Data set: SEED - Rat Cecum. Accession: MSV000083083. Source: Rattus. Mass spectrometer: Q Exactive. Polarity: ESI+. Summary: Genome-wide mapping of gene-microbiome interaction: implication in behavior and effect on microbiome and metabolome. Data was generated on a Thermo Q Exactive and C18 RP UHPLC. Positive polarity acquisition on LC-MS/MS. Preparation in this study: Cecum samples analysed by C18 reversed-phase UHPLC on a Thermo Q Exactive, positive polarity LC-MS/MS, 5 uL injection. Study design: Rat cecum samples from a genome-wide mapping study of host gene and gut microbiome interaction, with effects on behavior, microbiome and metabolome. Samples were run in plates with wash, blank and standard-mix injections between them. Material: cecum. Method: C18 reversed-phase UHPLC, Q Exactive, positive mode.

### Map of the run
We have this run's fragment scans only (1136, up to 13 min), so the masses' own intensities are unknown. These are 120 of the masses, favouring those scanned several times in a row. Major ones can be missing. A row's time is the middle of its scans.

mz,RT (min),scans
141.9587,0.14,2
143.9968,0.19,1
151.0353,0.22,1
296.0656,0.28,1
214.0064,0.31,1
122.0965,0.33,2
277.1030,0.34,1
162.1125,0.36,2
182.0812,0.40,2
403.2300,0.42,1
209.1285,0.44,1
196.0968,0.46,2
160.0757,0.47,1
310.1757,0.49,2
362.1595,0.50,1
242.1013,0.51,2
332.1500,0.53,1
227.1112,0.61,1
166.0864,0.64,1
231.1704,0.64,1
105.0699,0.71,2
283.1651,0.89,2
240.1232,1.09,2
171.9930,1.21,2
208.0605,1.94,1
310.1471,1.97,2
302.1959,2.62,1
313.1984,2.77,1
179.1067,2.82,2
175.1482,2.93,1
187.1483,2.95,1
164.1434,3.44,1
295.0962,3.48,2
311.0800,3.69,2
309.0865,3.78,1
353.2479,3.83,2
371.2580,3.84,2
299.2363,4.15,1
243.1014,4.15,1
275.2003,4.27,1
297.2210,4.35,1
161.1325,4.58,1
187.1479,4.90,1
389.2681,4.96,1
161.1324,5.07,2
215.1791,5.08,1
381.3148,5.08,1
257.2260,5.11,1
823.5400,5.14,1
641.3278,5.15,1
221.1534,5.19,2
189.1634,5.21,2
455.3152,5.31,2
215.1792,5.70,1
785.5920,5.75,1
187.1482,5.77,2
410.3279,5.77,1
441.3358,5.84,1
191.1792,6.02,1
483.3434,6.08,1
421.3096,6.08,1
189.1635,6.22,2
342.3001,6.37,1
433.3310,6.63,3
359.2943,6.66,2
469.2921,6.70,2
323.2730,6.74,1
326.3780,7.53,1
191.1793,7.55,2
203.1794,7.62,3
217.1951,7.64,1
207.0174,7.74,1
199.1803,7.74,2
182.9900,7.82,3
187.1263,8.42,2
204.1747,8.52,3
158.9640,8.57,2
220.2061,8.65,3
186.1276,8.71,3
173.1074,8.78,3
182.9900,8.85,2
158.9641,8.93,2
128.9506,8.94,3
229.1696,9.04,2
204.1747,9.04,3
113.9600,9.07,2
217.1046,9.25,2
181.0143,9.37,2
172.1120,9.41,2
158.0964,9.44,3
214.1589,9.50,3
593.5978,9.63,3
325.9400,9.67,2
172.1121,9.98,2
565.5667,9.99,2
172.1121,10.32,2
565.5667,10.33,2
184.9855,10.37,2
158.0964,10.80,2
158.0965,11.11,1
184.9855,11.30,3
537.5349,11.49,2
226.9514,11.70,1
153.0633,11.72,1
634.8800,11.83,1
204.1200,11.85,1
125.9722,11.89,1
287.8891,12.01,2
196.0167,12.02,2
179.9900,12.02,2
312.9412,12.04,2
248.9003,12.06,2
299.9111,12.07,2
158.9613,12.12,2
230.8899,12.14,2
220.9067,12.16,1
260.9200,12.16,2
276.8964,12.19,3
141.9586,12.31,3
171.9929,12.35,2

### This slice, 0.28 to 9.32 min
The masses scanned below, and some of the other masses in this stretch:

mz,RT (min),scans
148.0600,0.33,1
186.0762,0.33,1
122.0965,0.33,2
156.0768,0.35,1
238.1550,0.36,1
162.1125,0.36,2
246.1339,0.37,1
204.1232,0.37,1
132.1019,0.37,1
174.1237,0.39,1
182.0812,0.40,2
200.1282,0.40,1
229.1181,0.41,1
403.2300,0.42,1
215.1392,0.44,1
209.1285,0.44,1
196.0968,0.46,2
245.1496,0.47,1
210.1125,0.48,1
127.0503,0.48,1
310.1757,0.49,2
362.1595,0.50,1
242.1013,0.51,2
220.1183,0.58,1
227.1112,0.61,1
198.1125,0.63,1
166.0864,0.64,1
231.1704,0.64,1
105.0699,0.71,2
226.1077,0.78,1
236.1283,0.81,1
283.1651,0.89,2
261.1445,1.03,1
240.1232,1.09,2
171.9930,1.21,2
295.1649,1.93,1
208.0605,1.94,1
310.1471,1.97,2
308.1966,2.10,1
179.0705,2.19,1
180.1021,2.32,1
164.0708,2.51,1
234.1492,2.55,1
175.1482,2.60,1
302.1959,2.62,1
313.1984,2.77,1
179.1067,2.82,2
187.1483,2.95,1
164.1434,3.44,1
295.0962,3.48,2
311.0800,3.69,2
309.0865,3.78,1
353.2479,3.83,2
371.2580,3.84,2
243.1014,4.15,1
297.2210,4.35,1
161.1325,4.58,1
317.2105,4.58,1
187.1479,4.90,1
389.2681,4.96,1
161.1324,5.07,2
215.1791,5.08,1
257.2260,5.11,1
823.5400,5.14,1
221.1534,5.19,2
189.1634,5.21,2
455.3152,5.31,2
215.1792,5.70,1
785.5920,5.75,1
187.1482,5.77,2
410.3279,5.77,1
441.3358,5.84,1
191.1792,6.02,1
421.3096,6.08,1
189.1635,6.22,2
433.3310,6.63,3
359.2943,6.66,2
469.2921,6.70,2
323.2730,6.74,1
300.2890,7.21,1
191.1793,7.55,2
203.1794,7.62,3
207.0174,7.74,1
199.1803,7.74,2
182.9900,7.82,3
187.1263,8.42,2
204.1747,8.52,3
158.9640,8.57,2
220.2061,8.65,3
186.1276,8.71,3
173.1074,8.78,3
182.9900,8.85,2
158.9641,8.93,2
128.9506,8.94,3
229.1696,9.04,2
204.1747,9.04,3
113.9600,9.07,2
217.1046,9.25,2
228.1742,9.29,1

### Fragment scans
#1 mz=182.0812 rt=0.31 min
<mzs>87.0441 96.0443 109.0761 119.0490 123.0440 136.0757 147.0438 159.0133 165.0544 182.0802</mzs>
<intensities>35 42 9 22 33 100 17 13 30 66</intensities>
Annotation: Formula C9H11NO3, ion [M+H]+. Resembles Tyrosine (C(c1ccc(O)cc1)C(N)C(=O)O) but not peak for peak; possibly an isomer. Belongs to Carboxylic acids and derivatives.
Fragment ions: m/z 182.0802 precursor | m/z 165.0544 C9H9O3+ loss of NH3 | m/z 147.0438 C9H7O2+ loss of H2O + NH3 | m/z 136.0757 C8H10NO+ loss of CH2O2 | m/z 123.0440 C7H7O2+ loss of C2H5NO | m/z 119.0490 C8H7O+ loss of CH5NO2

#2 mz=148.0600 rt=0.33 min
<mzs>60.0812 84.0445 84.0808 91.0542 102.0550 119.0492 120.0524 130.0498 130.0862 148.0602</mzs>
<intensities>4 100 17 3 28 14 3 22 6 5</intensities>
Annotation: C5H9NO4, [M+H]+: glutamic acid or an isomer (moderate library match). NC(CCC(=O)O)C(=O)O. Compound class: Organic acids and derivatives / Carboxylic acids and derivatives.
Fragment ions: m/z 148.0602 precursor | m/z 130.0498 C5H8NO3+ loss of H2O | m/z 102.0550 C4H8NO2+ loss of CH2O2 | m/z 84.0445 C4H6NO+ loss of CH2O2 + H2O

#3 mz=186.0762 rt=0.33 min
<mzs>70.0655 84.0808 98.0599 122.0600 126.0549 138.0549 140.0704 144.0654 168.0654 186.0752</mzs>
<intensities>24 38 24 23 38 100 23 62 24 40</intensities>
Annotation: The ion is C8H12NO4+.
Fragment ions: m/z 186.0752 precursor | m/z 168.0654 C8H10NO3+ loss of H2O | m/z 144.0654 C6H10NO3+ loss of C2H2O | m/z 140.0704 C7H10NO2+ loss of CH2O2 | m/z 138.0549 C7H8NO2+ loss of CH4O2 | m/z 126.0549 C6H8NO2+ loss of C2H4O2 | m/z 122.0600 C7H8NO+ loss of CH2O2 + H2O | m/z 98.0599 C5H8NO+ loss of C3H4O3 | m/z 84.0808 C5H10N+ | m/z 70.0655 C4H8N+
Candidates, with the chance of each: 29% N-acetylglucosamine, CC(=O)NC1C(O)OC(CO)C(O)C1O as [M+H-2H2O]+ | 7% CC(=O)NC1=CC(O)C(CO)OC1O as [M+H-H2O]+ | 6% CC(=O)NC1C2OCC(O2)C(O)C1O as [M+H-H2O]+ | 5% N-Acetyl-D-Mannosamine, CC(=O)NC(C=O)C(O)C(O)C(O)CO as [M+H-2H2O]+ | 3% CC(=O)NC1C(O)OC2COC1C2O as [M+H-H2O]+ | 50% something else

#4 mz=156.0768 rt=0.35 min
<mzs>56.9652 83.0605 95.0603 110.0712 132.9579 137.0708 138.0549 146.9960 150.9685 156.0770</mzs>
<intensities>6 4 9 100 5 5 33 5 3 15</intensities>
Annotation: histidine, NC(Cc1c[nH]cn1)C(=O)O; C6H9N3O2, [M+H]+. No standard was run. Class: Carboxylic acids and derivatives.
Fragment ions: m/z 156.0770 precursor | m/z 110.0712 C5H8N3+ histidine immonium | m/z 95.0603 C5H7N2+ loss of CH3NO2
Candidates for C6H9N3O2 [M+H]+, with the chance of each: 94% histidine, NC(Cc1c[nH]cn1)C(=O)O | 6% something else

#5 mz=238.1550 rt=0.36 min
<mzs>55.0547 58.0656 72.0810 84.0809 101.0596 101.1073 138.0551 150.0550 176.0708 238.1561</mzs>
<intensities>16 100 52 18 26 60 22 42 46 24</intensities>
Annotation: The ion is C12H20N3O2+.
Fragment ions: m/z 238.1561 precursor | m/z 150.0550 C8H8NO2+ loss of C4H12N2 | m/z 138.0551 C7H8NO2+ | m/z 101.1073 C5H13N2+ | m/z 101.0596 C5H9O2+ | m/z 84.0809 C5H10N+ | m/z 72.0810 C4H10N+ | m/z 58.0656 C3H8N+ | m/z 55.0547 C4H7+

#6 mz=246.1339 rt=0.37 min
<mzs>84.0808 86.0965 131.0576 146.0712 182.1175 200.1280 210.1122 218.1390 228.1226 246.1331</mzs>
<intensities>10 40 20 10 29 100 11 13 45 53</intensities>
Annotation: The ion is C11H20NO5+. Class: Carboxylic acids and derivatives.
Fragment ions: m/z 246.1331 precursor | m/z 228.1226 C11H18NO4+ loss of H2O | m/z 218.1390 C10H20NO4+ loss of CO | m/z 210.1122 C11H16NO3+ loss of 2 H2O | m/z 200.1280 C10H18NO3+ loss of CH2O2 | m/z 182.1175 C10H16NO2+ loss of CH2O2 + H2O | m/z 86.0965 C5H12N+ | m/z 84.0808 C5H10N+

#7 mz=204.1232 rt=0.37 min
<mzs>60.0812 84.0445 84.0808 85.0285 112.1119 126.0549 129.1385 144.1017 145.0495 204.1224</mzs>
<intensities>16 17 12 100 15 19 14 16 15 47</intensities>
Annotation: The ion is C9H18NO4+.
Fragment ions: m/z 204.1224 precursor | m/z 145.0495 C6H9O4+ loss of C3H9N | m/z 144.1017 C7H14NO2+ loss of C2H4O2 | m/z 126.0549 C6H8NO2+ | m/z 112.1119 C7H14N+ loss of C2H4O4 | m/z 85.0285 C4H5O2+ | m/z 84.0808 C5H10N+ | m/z 84.0445 C4H6NO+ | m/z 60.0812 C3H10N+

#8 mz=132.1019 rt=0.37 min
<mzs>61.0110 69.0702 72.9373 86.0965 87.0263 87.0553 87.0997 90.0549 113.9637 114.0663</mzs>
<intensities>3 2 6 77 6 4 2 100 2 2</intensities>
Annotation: Ion C6H14NO2+, likely [M+H]+ of C6H13NO2; structure open. Class: Carboxylic acids and derivatives.
Fragment ions: m/z 90.0549 C3H8NO2+ loss of C3H6 | m/z 86.0965 C5H12N+ loss of CH2O2
Candidates for C6H13NO2 [M+H]+, with the chance of each: 5% 2-(propan-2-ylamino)propanoic acid, CC(C)NC(C)C(=O)O | 5% Leucine, CC(C)CC(N)C(=O)O | 90% something else

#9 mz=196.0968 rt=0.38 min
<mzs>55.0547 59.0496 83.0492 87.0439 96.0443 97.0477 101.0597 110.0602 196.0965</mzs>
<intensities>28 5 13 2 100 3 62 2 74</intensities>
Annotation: The ion is C10H14NO3+.
Fragment ions: m/z 196.0965 precursor | m/z 101.0597 C5H9O2+ loss of C5H5NO | m/z 96.0443 C5H6NO+ | m/z 83.0492 C5H7O+ | m/z 59.0496 C3H7O+ | m/z 55.0547 C4H7+
Candidates for C10H13NO3 [M+H]+, with the chance of each: 14% 5-(4-oxo-1-pyridinyl)pentanoic acid, O=C(O)CCCCn1ccc(=O)cc1 | 3% O=C([O-])CCCC[n+]1cccc(O)c1 (in silico) | 83% something else

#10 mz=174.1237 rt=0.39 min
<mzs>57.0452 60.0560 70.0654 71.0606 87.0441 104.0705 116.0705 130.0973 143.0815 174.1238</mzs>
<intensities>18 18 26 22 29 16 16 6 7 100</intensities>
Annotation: Ion C7H16N3O2+, likely [M+H]+ of C7H15N3O2; structure open. Class: Carboxylic acids and derivatives.
Fragment ions: m/z 174.1238 precursor | m/z 143.0815 C6H11N2O2+ loss of CH5N | m/z 130.0973 C5H12N3O+ loss of C2H4O | m/z 116.0705 C5H10NO2+ loss of C2H6N2 | m/z 104.0705 C4H10NO2+ loss of C3H6N2 | m/z 87.0441 C4H7O2+ loss of C3H9N3 | m/z 71.0606 C3H7N2+ | m/z 70.0654 C4H8N+ | m/z 57.0452 C2H5N2+
Candidates for C7H15N3O2 [M+H]+, with the chance of each: 21% CN=C(NC)NCCCC(=O)O (in silico) | 79% something else

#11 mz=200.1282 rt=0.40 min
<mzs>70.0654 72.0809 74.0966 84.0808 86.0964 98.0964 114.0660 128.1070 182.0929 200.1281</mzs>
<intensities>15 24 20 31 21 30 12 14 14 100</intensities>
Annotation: The ion is C10H18NO3+.
Fragment ions: m/z 200.1281 precursor | m/z 182.0929 C10H14O3+• | m/z 128.1070 C7H14NO+ loss of C3H4O2 | m/z 98.0964 C6H12N+ | m/z 86.0964 C5H12N+ | m/z 84.0808 C5H10N+ | m/z 74.0966 C4H12N+ | m/z 72.0809 C4H10N+ | m/z 70.0654 C4H8N+

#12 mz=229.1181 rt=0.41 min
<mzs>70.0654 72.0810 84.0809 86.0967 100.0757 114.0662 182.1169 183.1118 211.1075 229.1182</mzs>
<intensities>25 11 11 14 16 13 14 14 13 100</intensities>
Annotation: The ion is C10H17N2O4+.
Fragment ions: m/z 229.1182 precursor | m/z 211.1075 C10H15N2O3+ loss of H2O | m/z 183.1118 C9H15N2O2+ loss of CH2O2 | m/z 100.0757 C5H10NO+ | m/z 86.0967 C5H12N+ | m/z 84.0809 C5H10N+ | m/z 72.0810 C4H10N+ | m/z 70.0654 C4H8N+

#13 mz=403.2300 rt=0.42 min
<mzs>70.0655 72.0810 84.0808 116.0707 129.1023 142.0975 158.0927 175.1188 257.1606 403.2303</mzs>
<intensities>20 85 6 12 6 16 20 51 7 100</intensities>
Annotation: Ion C16H31N6O6+, likely [M+H]+ of C16H30N6O6; structure open. Class: Polypeptides.
Fragment ions: m/z 403.2303 precursor | m/z 257.1606 C11H21N4O3+ | m/z 175.1188 C6H15N4O2+ | m/z 158.0927 C6H12N3O2+ | m/z 142.0975 C6H12N3O+ | m/z 129.1023 C6H13N2O+ | m/z 116.0707 C5H10NO2+ | m/z 84.0808 C5H10N+ | m/z 72.0810 C4H10N+ | m/z 70.0655 C4H8N+

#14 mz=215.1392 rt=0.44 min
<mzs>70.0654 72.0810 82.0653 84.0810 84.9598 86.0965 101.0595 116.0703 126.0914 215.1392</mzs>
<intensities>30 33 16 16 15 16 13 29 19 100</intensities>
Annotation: Ion C10H19N2O3+, likely [M+H]+ of C10H18N2O3; structure open. Class: Carboxylic acids and derivatives.
Fragment ions: m/z 215.1392 precursor | m/z 126.0914 C7H12NO+ loss of C3H7NO2 | m/z 116.0703 C5H10NO2+ loss of C5H9NO | m/z 101.0595 C5H9O2+ | m/z 86.0965 C5H12N+ | m/z 84.0810 C5H10N+ | m/z 82.0653 C5H8N+ | m/z 72.0810 C4H10N+ | m/z 70.0654 C4H8N+
Candidates for C10H18N2O3 [M+H]+, with the chance of each: 8% Valylproline, CC(C)C(N)C(=O)N1CCCC1C(=O)O | 5% H-Pro-Val-OH, CC(C)C(NC(=O)C1CCCN1)C(=O)O | 87% something else

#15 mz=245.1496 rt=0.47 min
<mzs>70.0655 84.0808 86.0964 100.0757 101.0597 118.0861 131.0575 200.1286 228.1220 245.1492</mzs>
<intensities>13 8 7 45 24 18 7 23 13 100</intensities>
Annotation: The ion is C11H21N2O4+. Class: Carboxylic acids and derivatives.
Fragment ions: m/z 245.1492 precursor | m/z 228.1220 C11H18NO4+ loss of NH3 | m/z 200.1286 C10H18NO3+ loss of CH3NO | m/z 118.0861 C5H12NO2+ | m/z 101.0597 C5H9O2+ | m/z 100.0757 C5H10NO+ | m/z 86.0964 C5H12N+ | m/z 84.0808 C5H10N+ | m/z 70.0655 C4H8N+

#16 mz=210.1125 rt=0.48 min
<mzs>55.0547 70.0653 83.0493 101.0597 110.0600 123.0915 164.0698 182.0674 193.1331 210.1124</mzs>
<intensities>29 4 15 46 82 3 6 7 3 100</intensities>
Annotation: The ion is C11H16NO3+.
Fragment ions: m/z 210.1124 precursor | m/z 164.0698 C9H10NO2+ loss of C2H6O | m/z 110.0600 C6H8NO+ | m/z 101.0597 C5H9O2+ | m/z 83.0493 C5H7O+ | m/z 70.0653 C4H8N+ | m/z 55.0547 C4H7+
Candidates for C11H15NO3 [M+H]+, with the chance of each: 6% 5-(4-methyl-2-oxo-1-pyridinyl)pentanoic acid, Cc1ccn(CCCCC(=O)O)c(=O)c1 | 4% 5-(3-methyl-2-oxo-1-pyridinyl)pentanoic acid, Cc1cccn(CCCCC(=O)O)c1=O | 90% something else

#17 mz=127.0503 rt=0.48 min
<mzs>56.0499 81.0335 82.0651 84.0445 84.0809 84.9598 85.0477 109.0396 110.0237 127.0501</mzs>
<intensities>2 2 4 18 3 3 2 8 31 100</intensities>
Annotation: Level 2: Thymine | C5H6N2O2 | [M+H]+ | c1(O)nc(O)ncc1C A positional isomer or stereoisomer could give the same spectrum. Class: Organoheterocyclic compounds / Diazines.
Fragment ions: m/z 127.0501 precursor | m/z 110.0237 C5H4NO2+ loss of NH3 | m/z 109.0396 C5H5N2O+ loss of H2O | m/z 84.0445 C4H6NO+ loss of HNCO | m/z 56.0499 C3H6N+ loss of C2HNO2

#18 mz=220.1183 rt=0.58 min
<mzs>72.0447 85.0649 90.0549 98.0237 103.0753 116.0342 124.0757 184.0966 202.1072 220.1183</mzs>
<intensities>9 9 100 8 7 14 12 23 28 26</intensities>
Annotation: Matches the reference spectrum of pantothenic acid. Formula C9H17NO5, ion [M+H]+, structure CC(C)(CO)C(O)C(=O)NCCC(=O)O. Belongs to Organic oxygen compounds > Organooxygen compounds.
Fragment ions: m/z 220.1183 precursor | m/z 202.1072 C9H16NO4+ loss of H2O | m/z 184.0966 C9H14NO3+ loss of 2 H2O | m/z 124.0757 C7H10NO+ | m/z 116.0342 C4H6NO3+ | m/z 103.0753 C5H11O2+ | m/z 98.0237 C4H4NO2+ | m/z 90.0549 C3H8NO2+ | m/z 85.0649 C5H9O+ | m/z 72.0447 C3H6NO+

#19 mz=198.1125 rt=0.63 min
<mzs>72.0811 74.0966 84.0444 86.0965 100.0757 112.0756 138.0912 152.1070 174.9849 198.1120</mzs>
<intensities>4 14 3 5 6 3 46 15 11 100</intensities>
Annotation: The ion is C10H16NO3+.
Fragment ions: m/z 198.1120 precursor | m/z 152.1070 C9H14NO+ loss of CH2O2 | m/z 138.0912 C8H12NO+ loss of C2H4O2 | m/z 112.0756 C6H10NO+ loss of C4H6O2 | m/z 100.0757 C5H10NO+ loss of C5H6O2 | m/z 86.0965 C5H12N+ | m/z 84.0444 C4H6NO+ | m/z 74.0966 C4H12N+ | m/z 72.0811 C4H10N+

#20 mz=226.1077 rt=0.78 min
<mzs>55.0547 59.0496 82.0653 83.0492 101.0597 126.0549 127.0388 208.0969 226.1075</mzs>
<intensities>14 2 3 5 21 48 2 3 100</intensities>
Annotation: Best ion formula, uncertain: C11H16NO4+.
Fragment ions: m/z 226.1075 precursor | m/z 208.0969 C11H14NO3+ loss of H2O | m/z 126.0549 C6H8NO2+ | m/z 101.0597 C5H9O2+ | m/z 83.0492 C5H7O+ | m/z 82.0653 C5H8N+ | m/z 59.0496 C3H7O+ | m/z 55.0547 C4H7+
Candidates for C11H15NO4 [M+H]+, with the chance of each: 35% 5-(3-hydroxy-2-methyl-4-oxo-1-pyridinyl)pentanoic acid, Cc1c(O)c(=O)ccn1CCCCC(=O)O | 65% something else

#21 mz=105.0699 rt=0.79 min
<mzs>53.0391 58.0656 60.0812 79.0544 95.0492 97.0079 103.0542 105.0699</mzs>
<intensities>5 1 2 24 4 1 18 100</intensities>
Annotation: The ion is C8H9+.
Fragment ions: m/z 105.0699 precursor | m/z 79.0544 C6H7+ loss of C2H2 | m/z 53.0391 C4H5+ loss of C4H4

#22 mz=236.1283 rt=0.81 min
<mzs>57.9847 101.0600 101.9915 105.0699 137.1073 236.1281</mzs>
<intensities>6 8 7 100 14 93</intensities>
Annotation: The ion is C13H18NO3+.
Fragment ions: m/z 236.1281 precursor | m/z 105.0699 C8H9+ | m/z 101.0600 C5H9O2+

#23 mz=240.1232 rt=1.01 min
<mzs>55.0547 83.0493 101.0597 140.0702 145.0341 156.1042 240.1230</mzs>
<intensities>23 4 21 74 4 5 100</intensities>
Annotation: The ion is C12H18NO4+.
Fragment ions: m/z 240.1230 precursor | m/z 140.0702 C7H10NO2+ | m/z 101.0597 C5H9O2+ | m/z 83.0493 C5H7O+ | m/z 55.0547 C4H7+
Candidates for C12H17NO4 [M+H]+, with the chance of each: 17% CCc1c(O)c(=O)ccn1CCCCC(=O)O (in silico) | 83% something else

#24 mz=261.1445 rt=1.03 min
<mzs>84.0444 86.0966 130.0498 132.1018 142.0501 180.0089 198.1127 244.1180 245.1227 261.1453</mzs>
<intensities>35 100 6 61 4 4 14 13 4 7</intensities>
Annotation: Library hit: gamma-Glutamylleucine; C11H20N2O5; [M+H]+; CC(C)CC(NC(=O)CCC(N)C(=O)O)C(=O)O. No standard was run, so an isomer is possible. Class: Organic acids and derivatives / Carboxylic acids and derivatives.
Fragment ions: m/z 261.1453 precursor | m/z 244.1180 C11H18NO5+ loss of NH3 | m/z 198.1127 C10H16NO3+ loss of CH5NO2 | m/z 142.0501 C6H8NO3+ | m/z 132.1018 C6H14NO2+ | m/z 130.0498 C5H8NO3+ | m/z 86.0966 C5H12N+ | m/z 84.0444 C4H6NO+

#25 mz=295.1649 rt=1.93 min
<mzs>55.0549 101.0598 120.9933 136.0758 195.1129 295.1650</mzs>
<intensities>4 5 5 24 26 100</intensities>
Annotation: The ion is C15H23N2O4+.
Fragment ions: m/z 295.1650 precursor | m/z 195.1129 C10H15N2O2+ | m/z 136.0758 C8H10NO+ | m/z 101.0598 C5H9O2+ | m/z 55.0549 C4H7+

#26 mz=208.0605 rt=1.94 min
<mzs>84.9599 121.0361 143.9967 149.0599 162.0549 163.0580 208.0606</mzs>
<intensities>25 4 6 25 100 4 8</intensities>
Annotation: Ion C10H10NO4+, likely [M+H]+ of C10H9NO4; structure open.
Fragment ions: m/z 208.0606 precursor | m/z 162.0549 C9H8NO2+ loss of CH2O2 | m/z 149.0599 C9H9O2+ loss of CHNO2

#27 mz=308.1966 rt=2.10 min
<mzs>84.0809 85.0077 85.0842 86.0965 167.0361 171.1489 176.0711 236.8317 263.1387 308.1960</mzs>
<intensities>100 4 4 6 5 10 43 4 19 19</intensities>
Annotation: The ion is C16H26N3O3+.
Fragment ions: m/z 308.1960 precursor | m/z 263.1387 C14H19N2O3+ loss of C2H7N | m/z 176.0711 C10H10NO2+ | m/z 171.1489 C9H19N2O+ | m/z 86.0965 C5H12N+ | m/z 84.0809 C5H10N+

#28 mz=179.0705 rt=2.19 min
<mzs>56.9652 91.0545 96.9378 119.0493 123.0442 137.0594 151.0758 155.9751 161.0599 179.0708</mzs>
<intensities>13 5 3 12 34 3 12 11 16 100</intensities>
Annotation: Ion C10H11O3+, likely [M+H]+ of C10H10O3; structure open.
Fragment ions: m/z 179.0708 precursor | m/z 161.0599 C10H9O2+ loss of H2O | m/z 151.0758 C9H11O2+ loss of CO | m/z 137.0594 C8H9O2+ loss of C2H2O | m/z 123.0442 C7H7O2+ loss of C3H4O | m/z 119.0493 C8H7O+ loss of C2H4O2 | m/z 91.0545 C7H7+ loss of C3H4O3
Candidates for C10H10O3 [M+H]+, with the chance of each: 17% 5,6-dihydroxy-2-methyl-2,3-dihydroinden-1-one, CC1Cc2cc(O)c(O)cc2C1=O | 4% 3-(3,4-dihydroxyphenyl)-2-methylprop-2-enal, CC(C=O)=Cc1ccc(O)c(O)c1 | 3% 6,7-dihydroxy-3,4-dihydro-2H-naphthalen-1-one, O=C1CCCc2cc(O)c(O)cc21 | 76% something else

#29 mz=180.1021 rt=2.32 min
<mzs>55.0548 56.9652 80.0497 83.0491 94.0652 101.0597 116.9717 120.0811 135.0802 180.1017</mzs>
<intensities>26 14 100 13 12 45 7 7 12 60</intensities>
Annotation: The ion is C10H14NO2+.
Fragment ions: m/z 180.1017 precursor | m/z 135.0802 C9H11O+ loss of CH3NO | m/z 120.0811 C8H10N+ loss of C2H4O2 | m/z 101.0597 C5H9O2+ loss of C5H5N | m/z 94.0652 C6H8N+ loss of C4H6O2 | m/z 83.0491 C5H7O+ loss of C5H7NO | m/z 80.0497 C5H6N+ | m/z 55.0548 C4H7+
Candidates for C10H14NO2 [M]+, with the chance of each: 29% carboxybutylpyridinium, O=C(O)CCCC[n+]1ccccc1 | 71% something else

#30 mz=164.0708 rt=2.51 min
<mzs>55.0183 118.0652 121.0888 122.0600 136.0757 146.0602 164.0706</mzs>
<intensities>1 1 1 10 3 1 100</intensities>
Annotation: Ion C9H10NO2+, likely [M+H]+ of C9H9NO2; structure open.
Fragment ions: m/z 164.0706 precursor | m/z 146.0602 C9H8NO+ loss of H2O | m/z 136.0757 C8H10NO+ loss of CO | m/z 122.0600 C7H8NO+ loss of C2H2O | m/z 118.0652 C8H8N+ loss of CH2O2 | m/z 55.0183 C3H3O+
Candidates for C9H9NO2 [M+H]+, with the chance of each: 6% 7-Hydroxy-3,4-dihydrocarbostyril, O=C1CCc2ccc(O)cc2N1 | 3% O=C1CCc2cc(O)ccc2N1 | 3% O=C1CCc2cccc(O)c2N1 | 88% something else

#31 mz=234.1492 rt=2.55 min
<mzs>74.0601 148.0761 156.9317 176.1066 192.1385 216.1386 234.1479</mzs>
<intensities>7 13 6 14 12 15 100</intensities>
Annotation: The ion is C14H20NO2+.
Fragment ions: m/z 234.1479 precursor | m/z 216.1386 C14H18NO+ loss of H2O | m/z 192.1385 C12H18NO+ loss of C2H2O | m/z 176.1066 C11H14NO+ loss of C3H6O | m/z 148.0761 C9H10NO+ loss of C5H10O | m/z 74.0601 C3H8NO+

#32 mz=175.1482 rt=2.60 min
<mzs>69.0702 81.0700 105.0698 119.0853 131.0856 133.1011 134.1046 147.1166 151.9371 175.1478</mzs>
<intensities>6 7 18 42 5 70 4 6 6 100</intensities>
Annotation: The ion is C13H19+.
Fragment ions: m/z 175.1478 precursor | m/z 147.1166 C11H15+ loss of C2H4 | m/z 133.1011 C10H13+ loss of C3H6 | m/z 131.0856 C10H11+ loss of C3H8 | m/z 119.0853 C9H11+ loss of C4H8 | m/z 105.0698 C8H9+ loss of C5H10 | m/z 81.0700 C6H9+ loss of C7H10 | m/z 69.0702 C5H9+
Candidates for C13H20O [M+H-H2O]+, with the chance of each: 12% 2,5,5-trimethyl-1,3,6,7-tetrahydronaphthalen-2-ol, CC1(O)CC=C2C(=CCCC2(C)C)C1 | 3% CC1=CC2=CC(O)CC(C)(C)C2CC1 (in silico) | 85% something else

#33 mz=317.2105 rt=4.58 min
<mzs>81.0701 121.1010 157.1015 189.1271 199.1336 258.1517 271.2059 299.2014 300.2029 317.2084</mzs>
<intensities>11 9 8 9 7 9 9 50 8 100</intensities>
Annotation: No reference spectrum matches. Formula candidates: C20H29O3+, score 0.96. If C20H29O3+: assigned ions: 299.2014 C20H27O2+, 271.2059 C19H27O+, 199.1336 C11H19O3+, 189.1271 C13H17O+, 157.1015 C12H13+, 121.1010 C9H13+, 81.0701 C6H9+. Mass differences fit CH2O2 to 271.2059.

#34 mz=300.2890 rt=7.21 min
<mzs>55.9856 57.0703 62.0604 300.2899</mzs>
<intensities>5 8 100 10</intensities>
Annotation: [M+H]+ of C18H37NO2; probably Palmitoylethanolamide, CCCCCCCCCCCCCCCC(=O)NCCO or a near isomer. Class: Organonitrogen compounds.
Fragment ions: m/z 300.2899 precursor | m/z 62.0604 C2H8NO+ | m/z 57.0703 C4H9+
Candidates for C18H37NO2 [M+H]+, with the chance of each: 44% Palmitoylethanolamide, CCCCCCCCCCCCCCCC(=O)NCCO | 56% something else

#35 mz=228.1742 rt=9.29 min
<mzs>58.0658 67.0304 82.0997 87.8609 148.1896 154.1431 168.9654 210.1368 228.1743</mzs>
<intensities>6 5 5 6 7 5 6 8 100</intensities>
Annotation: Best ion formula, uncertain: C16H22N+. Another ion of the same compound would help confirm this.

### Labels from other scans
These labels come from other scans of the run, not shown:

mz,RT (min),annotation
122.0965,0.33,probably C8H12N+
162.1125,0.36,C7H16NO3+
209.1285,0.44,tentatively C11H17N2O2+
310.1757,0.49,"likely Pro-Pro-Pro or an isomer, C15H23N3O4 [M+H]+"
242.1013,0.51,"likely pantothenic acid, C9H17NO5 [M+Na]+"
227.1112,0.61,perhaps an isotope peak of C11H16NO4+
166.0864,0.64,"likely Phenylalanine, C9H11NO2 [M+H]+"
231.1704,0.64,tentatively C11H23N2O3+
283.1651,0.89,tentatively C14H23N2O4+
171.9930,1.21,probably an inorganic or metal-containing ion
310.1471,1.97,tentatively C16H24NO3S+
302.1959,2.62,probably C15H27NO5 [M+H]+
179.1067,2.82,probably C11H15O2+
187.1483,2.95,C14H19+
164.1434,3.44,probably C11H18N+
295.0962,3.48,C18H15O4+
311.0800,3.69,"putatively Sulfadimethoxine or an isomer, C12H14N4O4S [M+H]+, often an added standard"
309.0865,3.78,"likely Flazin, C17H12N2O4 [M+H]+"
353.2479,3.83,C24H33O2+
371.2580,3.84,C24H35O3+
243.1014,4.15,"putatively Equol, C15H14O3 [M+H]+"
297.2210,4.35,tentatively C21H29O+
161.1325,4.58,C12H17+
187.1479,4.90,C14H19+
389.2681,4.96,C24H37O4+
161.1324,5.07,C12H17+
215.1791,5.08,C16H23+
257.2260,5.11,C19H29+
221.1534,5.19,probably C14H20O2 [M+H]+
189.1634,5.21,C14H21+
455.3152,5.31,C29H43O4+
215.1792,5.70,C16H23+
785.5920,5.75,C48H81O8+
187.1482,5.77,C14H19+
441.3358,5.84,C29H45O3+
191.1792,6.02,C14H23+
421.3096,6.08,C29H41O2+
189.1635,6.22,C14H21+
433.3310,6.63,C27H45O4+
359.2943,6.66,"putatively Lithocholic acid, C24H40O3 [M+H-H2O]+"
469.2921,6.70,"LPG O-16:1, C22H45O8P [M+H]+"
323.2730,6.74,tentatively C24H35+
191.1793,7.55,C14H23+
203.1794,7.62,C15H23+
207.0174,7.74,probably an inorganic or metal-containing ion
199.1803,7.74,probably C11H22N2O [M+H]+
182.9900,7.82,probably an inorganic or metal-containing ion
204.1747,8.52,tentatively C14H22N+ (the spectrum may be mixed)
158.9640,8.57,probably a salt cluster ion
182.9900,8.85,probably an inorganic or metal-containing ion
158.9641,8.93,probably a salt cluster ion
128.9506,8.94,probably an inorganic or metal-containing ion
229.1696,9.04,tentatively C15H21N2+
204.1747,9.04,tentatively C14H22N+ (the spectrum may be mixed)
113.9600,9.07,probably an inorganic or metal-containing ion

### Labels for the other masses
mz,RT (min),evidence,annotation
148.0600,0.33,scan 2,"tentatively glutamic acid or an isomer, C5H9NO4 [M+H]+"
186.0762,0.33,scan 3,C8H12NO4+
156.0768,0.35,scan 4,"histidine, C6H9N3O2 [M+H]+"
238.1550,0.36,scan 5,C12H20N3O2+
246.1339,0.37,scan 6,C11H20NO5+
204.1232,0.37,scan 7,C9H18NO4+
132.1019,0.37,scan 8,probably C6H13NO2 [M+H]+
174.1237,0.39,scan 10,probably C7H15N3O2 [M+H]+
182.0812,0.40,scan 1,"tentatively Tyrosine or an isomer, C9H11NO3 [M+H]+"
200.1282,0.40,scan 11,C10H18NO3+
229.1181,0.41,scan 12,C10H17N2O4+
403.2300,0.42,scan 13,probably C16H30N6O6 [M+H]+
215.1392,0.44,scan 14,probably C10H18N2O3 [M+H]+
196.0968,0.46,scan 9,C10H14NO3+
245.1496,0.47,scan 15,C11H21N2O4+
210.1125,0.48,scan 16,C11H16NO3+
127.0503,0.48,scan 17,"putatively Thymine, C5H6N2O2 [M+H]+"
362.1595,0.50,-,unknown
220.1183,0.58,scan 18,"putatively pantothenic acid, C9H17NO5 [M+H]+"
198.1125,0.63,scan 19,C10H16NO3+
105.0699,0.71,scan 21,C8H9+
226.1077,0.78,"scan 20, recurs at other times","tentatively C11H16NO4+ (perhaps background, or a peak's tail)"
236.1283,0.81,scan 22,C13H18NO3+
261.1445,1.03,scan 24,"putatively gamma-Glutamylleucine or an isomer, C11H20N2O5 [M+H]+"
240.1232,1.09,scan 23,C12H18NO4+
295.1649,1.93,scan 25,C15H23N2O4+
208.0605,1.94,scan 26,probably C10H9NO4 [M+H]+
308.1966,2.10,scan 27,C16H26N3O3+
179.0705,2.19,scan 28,probably C10H10O3 [M+H]+
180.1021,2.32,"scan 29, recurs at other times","C10H14NO2+ (perhaps background, or a peak's tail)"
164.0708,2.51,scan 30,probably C9H9NO2 [M+H]+
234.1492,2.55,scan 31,C14H20NO2+
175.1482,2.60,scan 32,C13H19+
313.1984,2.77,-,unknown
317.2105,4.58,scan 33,unknown
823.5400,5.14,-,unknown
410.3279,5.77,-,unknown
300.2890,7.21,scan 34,"likely Palmitoylethanolamide or an isomer, C18H37NO2 [M+H]+"
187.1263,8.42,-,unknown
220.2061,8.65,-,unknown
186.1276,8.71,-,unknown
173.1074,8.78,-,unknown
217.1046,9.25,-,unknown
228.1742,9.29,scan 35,tentatively C16H22N+